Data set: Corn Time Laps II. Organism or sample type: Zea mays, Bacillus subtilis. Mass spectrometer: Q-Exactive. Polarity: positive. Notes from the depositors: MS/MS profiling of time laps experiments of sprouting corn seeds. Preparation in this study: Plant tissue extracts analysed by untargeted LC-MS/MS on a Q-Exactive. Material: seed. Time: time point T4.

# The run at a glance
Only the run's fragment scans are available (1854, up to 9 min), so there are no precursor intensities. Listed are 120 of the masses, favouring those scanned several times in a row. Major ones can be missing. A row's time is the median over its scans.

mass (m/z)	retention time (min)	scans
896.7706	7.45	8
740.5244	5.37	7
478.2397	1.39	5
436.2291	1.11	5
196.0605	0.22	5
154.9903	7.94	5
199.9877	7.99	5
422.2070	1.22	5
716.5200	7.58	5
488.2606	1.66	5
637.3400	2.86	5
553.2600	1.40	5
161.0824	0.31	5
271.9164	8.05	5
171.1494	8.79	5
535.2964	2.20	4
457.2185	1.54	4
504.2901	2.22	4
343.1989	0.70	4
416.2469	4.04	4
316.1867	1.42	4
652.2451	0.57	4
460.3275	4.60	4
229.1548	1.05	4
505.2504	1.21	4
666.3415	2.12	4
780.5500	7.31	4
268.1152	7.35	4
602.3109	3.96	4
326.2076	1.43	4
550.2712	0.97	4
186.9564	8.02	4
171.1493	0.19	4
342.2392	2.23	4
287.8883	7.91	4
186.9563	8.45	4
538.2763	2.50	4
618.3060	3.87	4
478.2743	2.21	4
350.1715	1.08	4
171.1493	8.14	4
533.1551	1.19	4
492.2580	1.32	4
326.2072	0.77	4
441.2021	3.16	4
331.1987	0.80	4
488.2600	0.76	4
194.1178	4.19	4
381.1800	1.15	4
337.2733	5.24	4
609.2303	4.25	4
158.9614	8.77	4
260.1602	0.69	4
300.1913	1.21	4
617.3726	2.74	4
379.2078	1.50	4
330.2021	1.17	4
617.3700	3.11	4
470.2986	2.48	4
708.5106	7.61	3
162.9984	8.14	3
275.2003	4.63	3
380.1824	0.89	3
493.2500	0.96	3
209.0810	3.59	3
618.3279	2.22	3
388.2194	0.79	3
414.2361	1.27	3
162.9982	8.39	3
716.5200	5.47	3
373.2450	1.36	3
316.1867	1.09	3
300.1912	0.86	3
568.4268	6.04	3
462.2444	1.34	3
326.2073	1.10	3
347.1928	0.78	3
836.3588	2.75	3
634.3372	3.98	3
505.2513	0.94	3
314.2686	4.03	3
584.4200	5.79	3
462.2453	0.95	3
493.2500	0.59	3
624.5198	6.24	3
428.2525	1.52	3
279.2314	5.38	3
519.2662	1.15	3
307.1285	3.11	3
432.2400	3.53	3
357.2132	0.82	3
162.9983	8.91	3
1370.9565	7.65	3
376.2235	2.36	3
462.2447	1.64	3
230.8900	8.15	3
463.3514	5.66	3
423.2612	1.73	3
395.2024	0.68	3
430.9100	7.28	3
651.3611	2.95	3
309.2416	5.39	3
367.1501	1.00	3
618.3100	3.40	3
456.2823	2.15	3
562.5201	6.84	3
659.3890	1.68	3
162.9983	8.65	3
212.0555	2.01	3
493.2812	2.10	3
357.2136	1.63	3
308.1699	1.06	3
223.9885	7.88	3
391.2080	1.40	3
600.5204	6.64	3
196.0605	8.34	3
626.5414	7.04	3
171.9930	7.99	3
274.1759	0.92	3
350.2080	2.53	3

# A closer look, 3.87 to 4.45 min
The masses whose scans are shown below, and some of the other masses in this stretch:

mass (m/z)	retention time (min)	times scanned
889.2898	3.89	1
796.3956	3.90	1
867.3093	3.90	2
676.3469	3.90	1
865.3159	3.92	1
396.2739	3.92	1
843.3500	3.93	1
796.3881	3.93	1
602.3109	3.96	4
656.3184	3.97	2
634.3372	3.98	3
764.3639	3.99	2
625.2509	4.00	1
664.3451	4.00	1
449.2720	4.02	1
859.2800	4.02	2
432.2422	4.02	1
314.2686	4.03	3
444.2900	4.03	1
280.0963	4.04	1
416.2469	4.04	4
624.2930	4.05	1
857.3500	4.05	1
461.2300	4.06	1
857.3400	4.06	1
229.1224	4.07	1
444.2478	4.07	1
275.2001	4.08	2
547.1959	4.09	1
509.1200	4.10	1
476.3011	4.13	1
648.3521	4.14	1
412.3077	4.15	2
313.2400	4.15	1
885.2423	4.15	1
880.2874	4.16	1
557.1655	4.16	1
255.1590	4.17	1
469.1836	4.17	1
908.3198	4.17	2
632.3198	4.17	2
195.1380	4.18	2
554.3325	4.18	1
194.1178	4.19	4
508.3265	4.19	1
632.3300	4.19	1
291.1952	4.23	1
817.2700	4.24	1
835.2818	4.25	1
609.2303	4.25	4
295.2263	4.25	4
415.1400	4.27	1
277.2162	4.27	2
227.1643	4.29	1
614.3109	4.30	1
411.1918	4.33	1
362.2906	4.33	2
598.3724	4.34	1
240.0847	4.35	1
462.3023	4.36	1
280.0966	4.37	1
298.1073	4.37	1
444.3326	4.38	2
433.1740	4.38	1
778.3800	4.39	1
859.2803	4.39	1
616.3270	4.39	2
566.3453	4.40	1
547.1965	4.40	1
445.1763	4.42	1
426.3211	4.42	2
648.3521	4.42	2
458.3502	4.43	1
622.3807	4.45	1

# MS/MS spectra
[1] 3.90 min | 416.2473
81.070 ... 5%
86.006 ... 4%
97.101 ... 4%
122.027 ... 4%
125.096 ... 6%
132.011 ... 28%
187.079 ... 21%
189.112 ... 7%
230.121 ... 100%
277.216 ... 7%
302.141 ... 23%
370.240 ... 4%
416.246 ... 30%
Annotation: Ion formula probably C21H38NO5S+. A better scan would help confirm this. (p = 0.68).
Peak formulas, by exact mass: m/z 81.070 C6H9+ | m/z 97.101 C7H13+ | m/z 122.027 C3H8NO2S+ | m/z 125.096 C8H13O+ | m/z 132.011 C4H6NO2S+ | m/z 187.079 C9H15O2S+ | m/z 189.112 C9H17O4+ | m/z 230.121 C11H20NO2S+ | m/z 277.216 C18H29O2+ | m/z 302.141 C14H24NO4S+ | m/z 370.240 C20H36NO3S+ loss of CH2O2 | m/z 416.246 C21H38NO5S+ precursor
Chance of each structure for C21H37NO5S [M+H]+: CCCCCC=CC(CC(=O)CCCCCCCC(=O)O)SCC(N)C(=O)O (in silico) (10%) | none of these (90%)

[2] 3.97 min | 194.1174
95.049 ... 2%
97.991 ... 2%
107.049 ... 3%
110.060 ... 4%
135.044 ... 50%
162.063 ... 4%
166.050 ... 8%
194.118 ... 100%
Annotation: Composition C11H16NO2+; not identified further. (p = 1.00).
Peak formulas, by exact mass: m/z 95.049 C6H7O+ loss of C5H9NO | m/z 107.049 C7H7O+ loss of C4H9NO | m/z 110.060 C6H8NO+ loss of C5H8O | m/z 135.044 C8H7O2+ loss of C3H9N | m/z 194.118 C11H16NO2+ precursor

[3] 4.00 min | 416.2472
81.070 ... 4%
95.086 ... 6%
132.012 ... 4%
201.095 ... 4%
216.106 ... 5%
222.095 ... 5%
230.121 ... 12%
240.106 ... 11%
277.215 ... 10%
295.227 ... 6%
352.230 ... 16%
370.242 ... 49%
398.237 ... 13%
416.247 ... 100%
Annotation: Ion formula probably C21H38NO5S+. (p = 0.51).
Peak formulas, by exact mass: m/z 81.070 C6H9+ | m/z 95.086 C7H11+ | m/z 132.012 C4H6NO2S+ | m/z 201.095 C10H17O2S+ | m/z 216.106 C10H18NO2S+ | m/z 222.095 C12H16NOS+ | m/z 230.121 C11H20NO2S+ | m/z 240.106 C12H18NO2S+ | m/z 277.215 C18H29O2+ | m/z 295.227 C18H31O3+ | m/z 352.230 C20H34NO2S+ loss of CH2O2 + H2O | m/z 370.242 C20H36NO3S+ loss of CH2O2 | m/z 398.237 C21H36NO4S+ loss of H2O | m/z 416.247 C21H38NO5S+ precursor

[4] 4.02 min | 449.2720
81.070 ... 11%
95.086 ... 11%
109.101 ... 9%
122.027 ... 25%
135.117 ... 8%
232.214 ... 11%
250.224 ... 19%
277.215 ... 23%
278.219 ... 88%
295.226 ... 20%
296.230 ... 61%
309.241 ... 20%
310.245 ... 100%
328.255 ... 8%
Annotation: Small ions: 135.117 C10H15+, 109.101 C8H13+, 95.086 C7H11+, 81.070 C6H9+.

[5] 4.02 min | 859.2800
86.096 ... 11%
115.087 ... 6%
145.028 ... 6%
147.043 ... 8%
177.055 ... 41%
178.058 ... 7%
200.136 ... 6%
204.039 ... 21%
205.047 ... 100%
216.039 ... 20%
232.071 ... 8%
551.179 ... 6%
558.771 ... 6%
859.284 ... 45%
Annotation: Small ions: 115.087 C5H11N2O+, 86.096 C5H12N+.

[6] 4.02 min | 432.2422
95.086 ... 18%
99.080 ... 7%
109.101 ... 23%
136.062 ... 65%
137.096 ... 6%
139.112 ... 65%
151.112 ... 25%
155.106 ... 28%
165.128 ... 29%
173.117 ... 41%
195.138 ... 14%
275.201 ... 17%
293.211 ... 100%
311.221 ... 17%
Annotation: Small ions: 173.117 C9H17O3+, 165.128 C11H17O+, 151.112 C10H15O+, 139.112 C9H15O+, 109.101 C8H13+, 95.086 C7H11+.

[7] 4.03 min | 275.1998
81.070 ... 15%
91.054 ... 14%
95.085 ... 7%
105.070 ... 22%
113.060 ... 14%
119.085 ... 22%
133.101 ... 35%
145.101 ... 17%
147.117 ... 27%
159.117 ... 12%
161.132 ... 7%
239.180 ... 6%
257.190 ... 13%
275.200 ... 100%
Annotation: Composition C18H27O2+; not identified further. (p = 1.00).
Peak formulas, by exact mass: m/z 81.070 C6H9+ | m/z 91.054 C7H7+ | m/z 95.085 C7H11+ | m/z 105.070 C8H9+ | m/z 113.060 C6H9O2+ | m/z 119.085 C9H11+ | m/z 133.101 C10H13+ | m/z 145.101 C11H13+ | m/z 147.117 C11H15+ | m/z 159.117 C12H15+ | m/z 161.132 C12H17+ | m/z 239.180 C18H23+ loss of 2 H2O | m/z 257.190 C18H25O+ loss of H2O | m/z 275.200 C18H27O2+ precursor

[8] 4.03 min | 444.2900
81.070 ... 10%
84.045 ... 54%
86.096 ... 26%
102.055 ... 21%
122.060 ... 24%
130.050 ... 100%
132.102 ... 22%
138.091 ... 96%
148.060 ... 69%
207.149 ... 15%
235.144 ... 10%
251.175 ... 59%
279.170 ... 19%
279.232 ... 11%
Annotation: Small ions: 138.091 C8H12NO+, 132.102 C6H14NO2+, 130.050 C5H8NO3+, 102.055 C4H8NO2+, 86.096 C5H12N+, 84.045 C4H6NO+, 81.070 C6H9+. Candidate ion formulas, none certain: C22H42N3O4S+ 0.12.

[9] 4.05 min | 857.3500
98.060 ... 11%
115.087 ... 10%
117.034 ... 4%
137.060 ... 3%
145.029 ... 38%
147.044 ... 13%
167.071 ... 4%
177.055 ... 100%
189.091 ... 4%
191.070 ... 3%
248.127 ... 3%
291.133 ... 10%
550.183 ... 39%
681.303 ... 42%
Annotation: Small ions: 115.087 C5H11N2O+, 98.060 C5H8NO+.

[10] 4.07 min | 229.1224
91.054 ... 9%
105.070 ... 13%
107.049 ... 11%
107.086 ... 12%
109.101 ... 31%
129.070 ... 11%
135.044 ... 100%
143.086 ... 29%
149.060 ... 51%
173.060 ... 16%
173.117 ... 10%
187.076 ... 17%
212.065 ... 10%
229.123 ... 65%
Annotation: Composition C15H17O2+; not identified further. (p = 0.99).
Peak formulas, by exact mass: m/z 91.054 C7H7+ | m/z 105.070 C8H9+ | m/z 107.049 C7H7O+ | m/z 107.086 C8H11+ | m/z 109.101 C8H13+ | m/z 129.070 C10H9+ | m/z 135.044 C8H7O2+ loss of C7H10 | m/z 143.086 C11H11+ loss of C4H6O2 | m/z 149.060 C9H9O2+ loss of C6H8 | m/z 173.060 C11H9O2+ loss of C4H8 | m/z 187.076 C12H11O2+ loss of C3H6 | m/z 229.123 C15H17O2+ precursor

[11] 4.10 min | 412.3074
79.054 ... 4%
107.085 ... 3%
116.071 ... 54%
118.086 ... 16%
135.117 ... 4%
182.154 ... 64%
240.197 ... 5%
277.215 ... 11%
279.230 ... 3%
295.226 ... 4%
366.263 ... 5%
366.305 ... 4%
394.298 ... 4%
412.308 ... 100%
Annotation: Ion formula probably C23H42NO5+. A better scan would help confirm this. (p = 0.85).
Peak formulas, by exact mass: m/z 79.054 C6H7+ | m/z 107.085 C8H11+ | m/z 116.071 C5H10NO2+ | m/z 118.086 C5H12NO2+ | m/z 135.117 C10H15+ | m/z 182.154 C11H20NO+ | m/z 240.197 C14H26NO2+ | m/z 277.215 C18H29O2+ | m/z 295.226 C18H31O3+ | m/z 366.263 C21H36NO4+ loss of C2H6O | m/z 412.308 C23H42NO5+ precursor

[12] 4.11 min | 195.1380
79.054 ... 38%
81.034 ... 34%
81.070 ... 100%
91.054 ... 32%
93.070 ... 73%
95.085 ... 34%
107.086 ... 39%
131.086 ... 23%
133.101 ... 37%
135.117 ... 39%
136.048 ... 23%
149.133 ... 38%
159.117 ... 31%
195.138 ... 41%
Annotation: Composition C12H19O2+; not identified further. (p = 1.00).
Peak formulas, by exact mass: m/z 79.054 C6H7+ | m/z 81.034 C5H5O+ | m/z 81.070 C6H9+ | m/z 91.054 C7H7+ | m/z 93.070 C7H9+ | m/z 95.085 C7H11+ | m/z 107.086 C8H11+ loss of C4H8O2 | m/z 131.086 C10H11+ | m/z 133.101 C10H13+ loss of C2H6O2 | m/z 135.117 C10H15+ loss of C2H4O2 | m/z 149.133 C11H17+ loss of CH2O2 | m/z 159.117 C12H15+ loss of 2 H2O | m/z 195.138 C12H19O2+ precursor

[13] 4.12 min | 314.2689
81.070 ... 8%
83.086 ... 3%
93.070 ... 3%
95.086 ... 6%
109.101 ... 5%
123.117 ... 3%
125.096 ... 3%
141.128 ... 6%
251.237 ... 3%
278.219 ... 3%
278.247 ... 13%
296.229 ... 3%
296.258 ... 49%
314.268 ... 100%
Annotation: Composition C18H36NO3+; not identified further. (p = 0.99).
Peak formulas, by exact mass: m/z 81.070 C6H9+ | m/z 83.086 C6H11+ | m/z 93.070 C7H9+ | m/z 95.086 C7H11+ | m/z 109.101 C8H13+ | m/z 123.117 C9H15+ | m/z 125.096 C8H13O+ | m/z 141.128 C9H17O+ | m/z 251.237 C17H31O+ loss of CH5NO2 | m/z 278.247 C18H32NO+ loss of 2 H2O | m/z 296.258 C18H34NO2+ loss of H2O | m/z 314.268 C18H36NO3+ precursor

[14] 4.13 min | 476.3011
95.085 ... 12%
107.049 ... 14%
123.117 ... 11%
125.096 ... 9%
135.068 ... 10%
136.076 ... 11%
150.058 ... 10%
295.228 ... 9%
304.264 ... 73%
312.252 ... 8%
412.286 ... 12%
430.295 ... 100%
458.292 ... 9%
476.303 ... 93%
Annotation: C27H42NO6+; most likely C27H41NO6 as [M+H]+. No structure assigned. (p = 0.89).
Peak formulas, by exact mass: m/z 95.085 C7H11+ | m/z 107.049 C7H7O+ | m/z 123.117 C9H15+ | m/z 125.096 C8H13O+ | m/z 136.076 C8H10NO+ | m/z 295.228 C18H31O3+ | m/z 304.264 C20H34NO+ | m/z 412.286 C26H38NO3+ loss of CH2O2 + H2O | m/z 430.295 C26H40NO4+ loss of CH2O2 | m/z 458.292 C27H40NO5+ loss of H2O | m/z 476.303 C27H42NO6+ precursor

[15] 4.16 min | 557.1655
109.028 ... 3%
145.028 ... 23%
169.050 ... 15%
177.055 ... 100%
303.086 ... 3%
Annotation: Composition C28H29O12+; not identified further. (p = 0.91).
Peak formulas, by exact mass: m/z 145.028 C9H5O2+ | m/z 169.050 C8H9O4+ | m/z 177.055 C10H9O3+

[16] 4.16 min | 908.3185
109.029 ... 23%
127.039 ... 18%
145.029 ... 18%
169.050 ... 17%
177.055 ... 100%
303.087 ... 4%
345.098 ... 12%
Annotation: C42H54NO21+; most likely C42H50O21 as [M+NH4]+. No structure assigned. (p = 0.91). Likely class: Carboxylic acids and derivatives.
Peak formulas, by exact mass: m/z 109.029 C6H5O2+ | m/z 127.039 C6H7O3+ | m/z 145.029 C9H5O2+ | m/z 169.050 C8H9O4+ | m/z 177.055 C10H9O3+ | m/z 345.098 C18H17O7+

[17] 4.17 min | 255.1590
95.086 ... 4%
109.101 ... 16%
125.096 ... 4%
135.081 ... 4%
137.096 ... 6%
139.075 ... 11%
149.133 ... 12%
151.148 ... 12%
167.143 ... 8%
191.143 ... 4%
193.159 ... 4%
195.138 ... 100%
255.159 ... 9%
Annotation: Composition C14H23O4+; not identified further. (p = 0.99).
Peak formulas, by exact mass: m/z 109.101 C8H13+ | m/z 125.096 C8H13O+ | m/z 137.096 C9H13O+ | m/z 139.075 C8H11O2+ | m/z 149.133 C11H17+ | m/z 151.148 C11H19+ | m/z 167.143 C11H19O+ loss of C3H4O3 | m/z 195.138 C12H19O2+ loss of C2H4O2 | m/z 255.159 C14H23O4+ precursor

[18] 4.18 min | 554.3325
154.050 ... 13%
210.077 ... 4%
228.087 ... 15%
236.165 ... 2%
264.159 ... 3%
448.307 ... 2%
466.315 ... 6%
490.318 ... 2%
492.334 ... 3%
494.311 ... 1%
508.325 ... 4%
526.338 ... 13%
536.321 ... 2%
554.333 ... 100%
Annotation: Ion formula probably C29H48NO9+. (p = 0.51).
Peak formulas, by exact mass: m/z 154.050 C7H8NO3+ | m/z 210.077 C10H12NO4+ | m/z 228.087 C10H14NO5+ | m/z 236.165 C14H22NO2+ | m/z 264.159 C15H22NO3+ | m/z 448.307 C26H42NO5+ | m/z 466.315 C26H44NO6+ loss of C3H4O3 | m/z 490.318 C28H44NO6+ loss of CH2O2 + H2O | m/z 492.334 C28H46NO6+ loss of CH2O3 | m/z 494.311 C27H44NO7+ loss of C2H4O2 | m/z 508.325 C28H46NO7+ loss of CH2O2 | m/z 526.338 C28H48NO8+ loss of CO | m/z 536.321 C29H46NO8+ loss of H2O | m/z 554.333 C29H48NO9+ precursor

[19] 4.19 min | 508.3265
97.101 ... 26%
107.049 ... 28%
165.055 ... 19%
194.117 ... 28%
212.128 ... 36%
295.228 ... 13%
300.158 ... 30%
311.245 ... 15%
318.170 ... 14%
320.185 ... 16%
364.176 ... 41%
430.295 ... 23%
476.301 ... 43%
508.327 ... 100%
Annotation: Ion formula probably C28H46NO7+. (p = 0.81).
Peak formulas, by exact mass: m/z 97.101 C7H13+ | m/z 107.049 C7H7O+ | m/z 165.055 C9H9O3+ | m/z 194.117 C11H16NO2+ | m/z 212.128 C11H18NO3+ | m/z 295.228 C18H31O3+ | m/z 300.158 C15H24O6+• | m/z 318.170 C18H24NO4+ | m/z 320.185 C18H26NO4+ | m/z 364.176 C19H26NO6+ | m/z 430.295 C26H40NO4+ loss of C2H6O3 | m/z 476.301 C27H42NO6+ loss of CH4O | m/z 508.327 C28H46NO7+ precursor

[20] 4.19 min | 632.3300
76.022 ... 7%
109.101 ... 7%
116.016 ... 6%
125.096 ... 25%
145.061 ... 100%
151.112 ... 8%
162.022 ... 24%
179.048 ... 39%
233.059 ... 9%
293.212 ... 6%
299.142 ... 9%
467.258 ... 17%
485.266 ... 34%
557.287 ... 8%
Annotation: Small ions: 145.061 C5H9N2O3+, 109.101 C8H13+.

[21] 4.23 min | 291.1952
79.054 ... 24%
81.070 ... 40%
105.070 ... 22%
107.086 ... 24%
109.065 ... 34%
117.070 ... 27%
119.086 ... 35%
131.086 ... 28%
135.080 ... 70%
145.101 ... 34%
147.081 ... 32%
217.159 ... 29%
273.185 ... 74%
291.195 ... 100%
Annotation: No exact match. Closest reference: FA 18:2;O3 ([M+H-2H2O]+ 293.2111), shifted by -2.0157 (-H2). Ion formula C18H27O3+. The link is tentative.
Peak formulas, by exact mass: m/z 79.054 C6H7+ | m/z 81.070 C6H9+ | m/z 105.070 C8H9+ | m/z 107.086 C8H11+ | m/z 109.065 C7H9O+ | m/z 117.070 C9H9+ | m/z 119.086 C9H11+ | m/z 131.086 C10H11+ | m/z 135.080 C9H11O+ | m/z 145.101 C11H13+ | m/z 147.081 C10H11O+ | m/z 273.185 C18H25O2+ loss of H2O | m/z 291.195 C18H27O3+ precursor

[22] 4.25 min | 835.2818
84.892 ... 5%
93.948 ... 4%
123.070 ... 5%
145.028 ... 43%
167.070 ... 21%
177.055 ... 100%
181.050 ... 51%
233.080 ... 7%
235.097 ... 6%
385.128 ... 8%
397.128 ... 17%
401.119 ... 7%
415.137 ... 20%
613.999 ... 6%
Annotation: Ion formula probably C43H47O17+. (p = 0.58).
Peak formulas, by exact mass: m/z 145.028 C9H5O2+ | m/z 167.070 C9H11O3+ | m/z 177.055 C10H9O3+ | m/z 181.050 C9H9O4+ | m/z 233.080 C13H13O4+ | m/z 235.097 C13H15O4+ | m/z 385.128 C21H21O7+ | m/z 397.128 C22H21O7+ | m/z 401.119 C28H17O3+ | m/z 415.137 C22H23O8+

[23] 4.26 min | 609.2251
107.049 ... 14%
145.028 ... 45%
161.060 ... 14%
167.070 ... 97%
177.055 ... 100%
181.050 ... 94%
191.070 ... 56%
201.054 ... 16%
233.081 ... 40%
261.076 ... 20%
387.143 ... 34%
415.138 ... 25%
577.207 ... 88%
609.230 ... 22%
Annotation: Candidate ion formulas, none certain: C23H37N4O15+ 0.27.

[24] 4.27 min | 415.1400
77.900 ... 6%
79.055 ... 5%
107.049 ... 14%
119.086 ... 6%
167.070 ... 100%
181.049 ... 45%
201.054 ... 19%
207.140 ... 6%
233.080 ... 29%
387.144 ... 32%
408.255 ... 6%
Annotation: Composition C22H23O8+; not identified further. (p = 0.99).
Peak formulas, by exact mass: m/z 79.055 C6H7+ | m/z 107.049 C7H7O+ | m/z 119.086 C9H11+ | m/z 167.070 C9H11O3+ | m/z 181.049 C9H9O4+ | m/z 233.080 C13H13O4+ | m/z 387.144 C21H23O7+ loss of CO
Chance of each structure: COc1cc(C=C(C=O)C(C=O)=Cc2cc(OC)c(O)c(OC)c2)cc(OC)c1O as [M+H]+ (19%) | C=C(C(=O)c1cc(OC)c(O)c(OC)c1)C(CO)C(=O)c1cc(OC)c(O)c(OC)c1 as [M+H-H2O]+ (7%) | COc1cc(C2OC(=O)C3C(c4cc(OC)c(O)c(OC)c4)OCC23)cc(OC)c1O as [M+H-H2O]+ (in silico) (4%) | none of these (70%)

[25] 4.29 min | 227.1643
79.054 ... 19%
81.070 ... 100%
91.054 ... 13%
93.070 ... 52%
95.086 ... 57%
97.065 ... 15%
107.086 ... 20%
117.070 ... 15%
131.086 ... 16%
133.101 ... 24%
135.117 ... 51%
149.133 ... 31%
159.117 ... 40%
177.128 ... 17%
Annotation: Composition C13H23O3+; not identified further. (p = 1.00).
Peak formulas, by exact mass: m/z 79.054 C6H7+ | m/z 81.070 C6H9+ | m/z 91.054 C7H7+ | m/z 93.070 C7H9+ | m/z 95.086 C7H11+ | m/z 97.065 C6H9O+ | m/z 107.086 C8H11+ | m/z 117.070 C9H9+ | m/z 131.086 C10H11+ | m/z 133.101 C10H13+ | m/z 135.117 C10H15+ loss of C3H8O3 | m/z 149.133 C11H17+ loss of C2H6O3 | m/z 159.117 C12H15+ | m/z 177.128 C12H17O+

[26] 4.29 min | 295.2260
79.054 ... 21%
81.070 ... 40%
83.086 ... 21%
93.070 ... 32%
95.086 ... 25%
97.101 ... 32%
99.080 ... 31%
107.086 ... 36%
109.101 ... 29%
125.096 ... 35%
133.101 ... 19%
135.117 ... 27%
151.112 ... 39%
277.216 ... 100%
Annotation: C18H31O3+; most likely C18H30O3 as [M+H]+. No structure assigned. (p = 0.71).
Peak formulas, by exact mass: m/z 79.054 C6H7+ | m/z 81.070 C6H9+ | m/z 83.086 C6H11+ | m/z 93.070 C7H9+ | m/z 95.086 C7H11+ | m/z 97.101 C7H13+ | m/z 99.080 C6H11O+ | m/z 107.086 C8H11+ | m/z 109.101 C8H13+ | m/z 125.096 C8H13O+ | m/z 133.101 C10H13+ | m/z 135.117 C10H15+ | m/z 151.112 C10H15O+ | m/z 277.216 C18H29O2+ loss of H2O

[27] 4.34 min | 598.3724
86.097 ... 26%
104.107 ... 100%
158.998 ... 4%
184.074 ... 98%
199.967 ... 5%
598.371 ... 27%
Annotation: C28H57NO10P+; most likely C28H56NO10P as [M+H]+. No structure assigned. (p = 0.79).
Peak formulas, by exact mass: m/z 86.097 C5H12N+ | m/z 104.107 C5H14NO+ | m/z 184.074 C5H15NO4P+ | m/z 598.371 C28H57NO10P+ precursor

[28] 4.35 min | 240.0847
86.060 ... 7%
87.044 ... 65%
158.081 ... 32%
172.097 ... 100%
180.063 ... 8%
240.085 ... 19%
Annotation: C9H15NNaO5+; most likely C9H15NO5 as [M+Na]+. No structure assigned. This ion alone may not settle the call. (p = 0.90).
Peak formulas, by exact mass: m/z 86.060 C4H8NO+ | m/z 87.044 C4H7O2+ | m/z 158.081 C7H12NO3+ loss of C2H3NaO2 | m/z 172.097 C8H14NO3+ loss of CHNaO2 | m/z 180.063 C7H11NNaO3+ loss of C2H4O2 | m/z 240.085 C9H15NNaO5+ precursor

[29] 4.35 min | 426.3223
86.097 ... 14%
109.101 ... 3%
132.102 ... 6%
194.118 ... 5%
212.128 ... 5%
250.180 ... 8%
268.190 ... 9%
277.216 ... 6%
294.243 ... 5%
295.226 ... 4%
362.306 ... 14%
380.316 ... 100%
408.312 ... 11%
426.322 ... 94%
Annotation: C24H44NO5+; most likely C24H43NO5 as [M+H]+. No structure assigned. (p = 0.90).
Peak formulas, by exact mass: m/z 86.097 C5H12N+ | m/z 132.102 C6H14NO2+ | m/z 194.118 C11H16NO2+ | m/z 212.128 C11H18NO3+ | m/z 250.180 C15H24NO2+ | m/z 268.190 C15H26NO3+ | m/z 277.216 C18H29O2+ | m/z 294.243 C18H32NO2+ | m/z 295.226 C18H31O3+ | m/z 362.306 C23H40NO2+ loss of CH2O2 + H2O | m/z 380.316 C23H42NO3+ loss of CH2O2 | m/z 408.312 C24H42NO4+ loss of H2O | m/z 426.322 C24H44NO5+ precursor

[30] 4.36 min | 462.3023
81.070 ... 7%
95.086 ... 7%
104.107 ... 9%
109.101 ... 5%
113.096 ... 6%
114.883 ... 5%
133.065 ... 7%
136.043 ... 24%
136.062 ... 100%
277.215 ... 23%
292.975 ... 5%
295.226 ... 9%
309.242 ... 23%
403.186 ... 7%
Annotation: Small ions: 109.101 C8H13+, 104.107 C5H14NO+, 95.086 C7H11+, 81.070 C6H9+.

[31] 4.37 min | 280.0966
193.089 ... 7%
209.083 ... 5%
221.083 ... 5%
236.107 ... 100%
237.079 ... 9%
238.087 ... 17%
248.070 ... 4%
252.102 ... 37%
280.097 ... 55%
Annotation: Ion formula probably C17H14NO3+. (p = 0.69).
Peak formulas, by exact mass: m/z 236.107 C16H14NO+ loss of CO2 | m/z 238.087 C15H12NO2+ loss of C2H2O | m/z 252.102 C16H14NO2+ loss of CO | m/z 280.097 C17H14NO3+ precursor

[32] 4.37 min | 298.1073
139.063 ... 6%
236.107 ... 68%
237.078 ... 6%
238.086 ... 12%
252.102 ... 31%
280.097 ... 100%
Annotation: Ion formula probably C17H16NO4+. (p = 0.57).
Peak formulas, by exact mass: m/z 236.107 C16H14NO+ loss of CH2O3 | m/z 238.086 C15H12NO2+ loss of C2H4O2 | m/z 252.102 C16H14NO2+ loss of CH2O2 | m/z 280.097 C17H14NO3+ loss of H2O

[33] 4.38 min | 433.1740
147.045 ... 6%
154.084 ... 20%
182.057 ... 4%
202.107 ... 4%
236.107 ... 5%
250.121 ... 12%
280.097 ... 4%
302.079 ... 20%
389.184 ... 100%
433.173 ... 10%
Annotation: C23H26N2NaO5+; most likely C23H26N2O5 as [M+Na]+. No structure assigned. (p = 0.88).
Peak formulas, by exact mass: m/z 147.045 C9H7O2+ | m/z 154.084 C6H13NNaO2+ | m/z 236.107 C16H14NO+ | m/z 250.121 C15H17NNaO+ | m/z 280.097 C17H14NO3+ | m/z 302.079 C17H13NNaO3+ | m/z 389.184 C22H26N2NaO3+ loss of CO2 | m/z 433.173 C23H26N2NaO5+ precursor

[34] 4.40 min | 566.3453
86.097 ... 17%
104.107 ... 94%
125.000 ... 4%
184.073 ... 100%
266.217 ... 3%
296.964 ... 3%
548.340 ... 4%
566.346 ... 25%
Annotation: A weak lead: PC 19:1;O, C27H52NO9P, [M+H]+. (p = 0.87).
Peak formulas, by exact mass: m/z 86.097 C5H12N+ | m/z 104.107 C5H14NO+ | m/z 125.000 C2H6O4P+ | m/z 184.073 C5H15NO4P+ | m/z 566.346 C27H53NO9P+ precursor

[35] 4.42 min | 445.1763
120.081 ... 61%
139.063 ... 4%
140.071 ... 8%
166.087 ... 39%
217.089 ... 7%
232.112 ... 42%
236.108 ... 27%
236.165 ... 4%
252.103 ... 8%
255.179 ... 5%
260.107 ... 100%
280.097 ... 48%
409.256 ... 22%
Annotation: Small ions: 140.071 C7H10NO2+, 120.081 C8H10N+. Candidate ion formulas, none certain: C26H25N2O5+ 0.48.

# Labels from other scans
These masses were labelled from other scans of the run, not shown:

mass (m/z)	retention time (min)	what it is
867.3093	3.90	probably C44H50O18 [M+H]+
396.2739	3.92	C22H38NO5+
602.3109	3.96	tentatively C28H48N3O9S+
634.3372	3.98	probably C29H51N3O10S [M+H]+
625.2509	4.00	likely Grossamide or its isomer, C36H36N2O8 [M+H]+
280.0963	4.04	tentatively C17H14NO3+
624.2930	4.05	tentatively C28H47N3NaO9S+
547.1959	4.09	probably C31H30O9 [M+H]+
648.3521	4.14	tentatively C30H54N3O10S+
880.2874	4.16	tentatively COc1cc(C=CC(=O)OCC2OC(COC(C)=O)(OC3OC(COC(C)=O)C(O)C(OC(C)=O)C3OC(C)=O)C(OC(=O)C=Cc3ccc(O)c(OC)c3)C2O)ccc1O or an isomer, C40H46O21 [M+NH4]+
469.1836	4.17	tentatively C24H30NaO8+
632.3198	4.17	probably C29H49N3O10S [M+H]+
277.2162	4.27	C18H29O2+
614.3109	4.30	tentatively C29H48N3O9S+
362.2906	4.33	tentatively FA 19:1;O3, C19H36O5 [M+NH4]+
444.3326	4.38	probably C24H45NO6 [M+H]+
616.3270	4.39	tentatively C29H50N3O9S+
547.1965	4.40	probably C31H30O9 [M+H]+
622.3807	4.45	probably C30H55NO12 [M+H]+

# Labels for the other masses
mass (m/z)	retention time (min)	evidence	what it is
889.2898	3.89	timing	probably [M+Na]+ of the molecule that gives 867.3093 (C44H50O18)
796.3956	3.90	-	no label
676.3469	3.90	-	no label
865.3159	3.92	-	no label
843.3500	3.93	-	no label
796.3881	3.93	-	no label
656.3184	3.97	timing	probably [M+Na]+ of the molecule that gives 634.3372 (C29H51N3O10S)
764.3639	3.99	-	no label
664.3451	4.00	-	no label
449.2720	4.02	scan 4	no label
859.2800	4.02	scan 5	no label
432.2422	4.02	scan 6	no label
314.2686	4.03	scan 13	C18H36NO3+
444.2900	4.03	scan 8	no label
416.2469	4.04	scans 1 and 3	tentatively C21H38NO5S+
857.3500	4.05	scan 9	no label
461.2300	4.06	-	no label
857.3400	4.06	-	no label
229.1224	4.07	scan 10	C15H17O2+
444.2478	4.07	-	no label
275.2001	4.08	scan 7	C18H27O2+
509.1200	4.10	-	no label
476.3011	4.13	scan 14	probably C27H41NO6 [M+H]+
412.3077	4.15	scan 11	tentatively C23H42NO5+
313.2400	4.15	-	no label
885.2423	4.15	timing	probably [M+Na]+ of the molecule that gives 880.2874 (C40H46O21)
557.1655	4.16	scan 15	C28H29O12+
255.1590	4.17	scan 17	C14H23O4+
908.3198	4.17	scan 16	probably C42H50O21 [M+NH4]+
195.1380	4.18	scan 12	C12H19O2+
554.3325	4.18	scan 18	tentatively C29H48NO9+
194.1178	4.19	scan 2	C11H16NO2+
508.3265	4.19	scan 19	tentatively C28H46NO7+
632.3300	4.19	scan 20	no label
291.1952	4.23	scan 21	C18H27O3+
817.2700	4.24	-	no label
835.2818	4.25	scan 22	tentatively C43H47O17+
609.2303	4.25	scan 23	no label
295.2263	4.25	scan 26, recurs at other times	probably C18H30O3 [M+H]+ (perhaps background, or a peak's tail)
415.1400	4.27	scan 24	C22H23O8+
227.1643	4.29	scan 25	C13H23O3+
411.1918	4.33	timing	probably [M+H]+ of the molecule that gives 433.1740 (C23H26N2O5)
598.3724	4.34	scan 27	probably C28H56NO10P [M+H]+
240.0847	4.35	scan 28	probably C9H15NO5 [M+Na]+
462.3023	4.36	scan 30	no label
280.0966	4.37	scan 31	tentatively C17H14NO3+
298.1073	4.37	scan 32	tentatively C17H16NO4+
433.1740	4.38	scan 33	probably C23H26N2O5 [M+Na]+
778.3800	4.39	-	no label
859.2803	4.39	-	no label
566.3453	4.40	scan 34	tentatively PC 19:1;O, C27H52NO9P [M+H]+
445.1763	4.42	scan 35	no label
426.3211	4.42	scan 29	probably C24H43NO5 [M+H]+
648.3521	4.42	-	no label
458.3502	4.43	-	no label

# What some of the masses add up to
- At 3.90 min, 2 masses probably come from one molecule, C44H50O18: 867.3093 [M+H]+ and 889.2898 [M+Na]+.
- At 3.98 min, 2 masses probably come from one molecule, C29H51N3O10S: 634.3372 [M+H]+ and 656.3184 [M+Na]+.
- At 4.16 min, 2 masses probably come from one molecule, tentatively COc1cc(C=CC(=O)OCC2OC(COC(C)=O)(OC3OC(COC(C)=O)C(O)C(OC(C)=O)C3OC(C)=O)C(OC(=O)C=Cc3ccc(O)c(OC)c3)C2O)ccc1O or an isomer (C40H46O21): 880.2874 [M+NH4]+ and 885.2423 [M+Na]+.
- At 4.38 min, 2 masses probably come from one molecule, C23H26N2O5: 433.1740 [M+Na]+ and 411.1918 [M+H]+.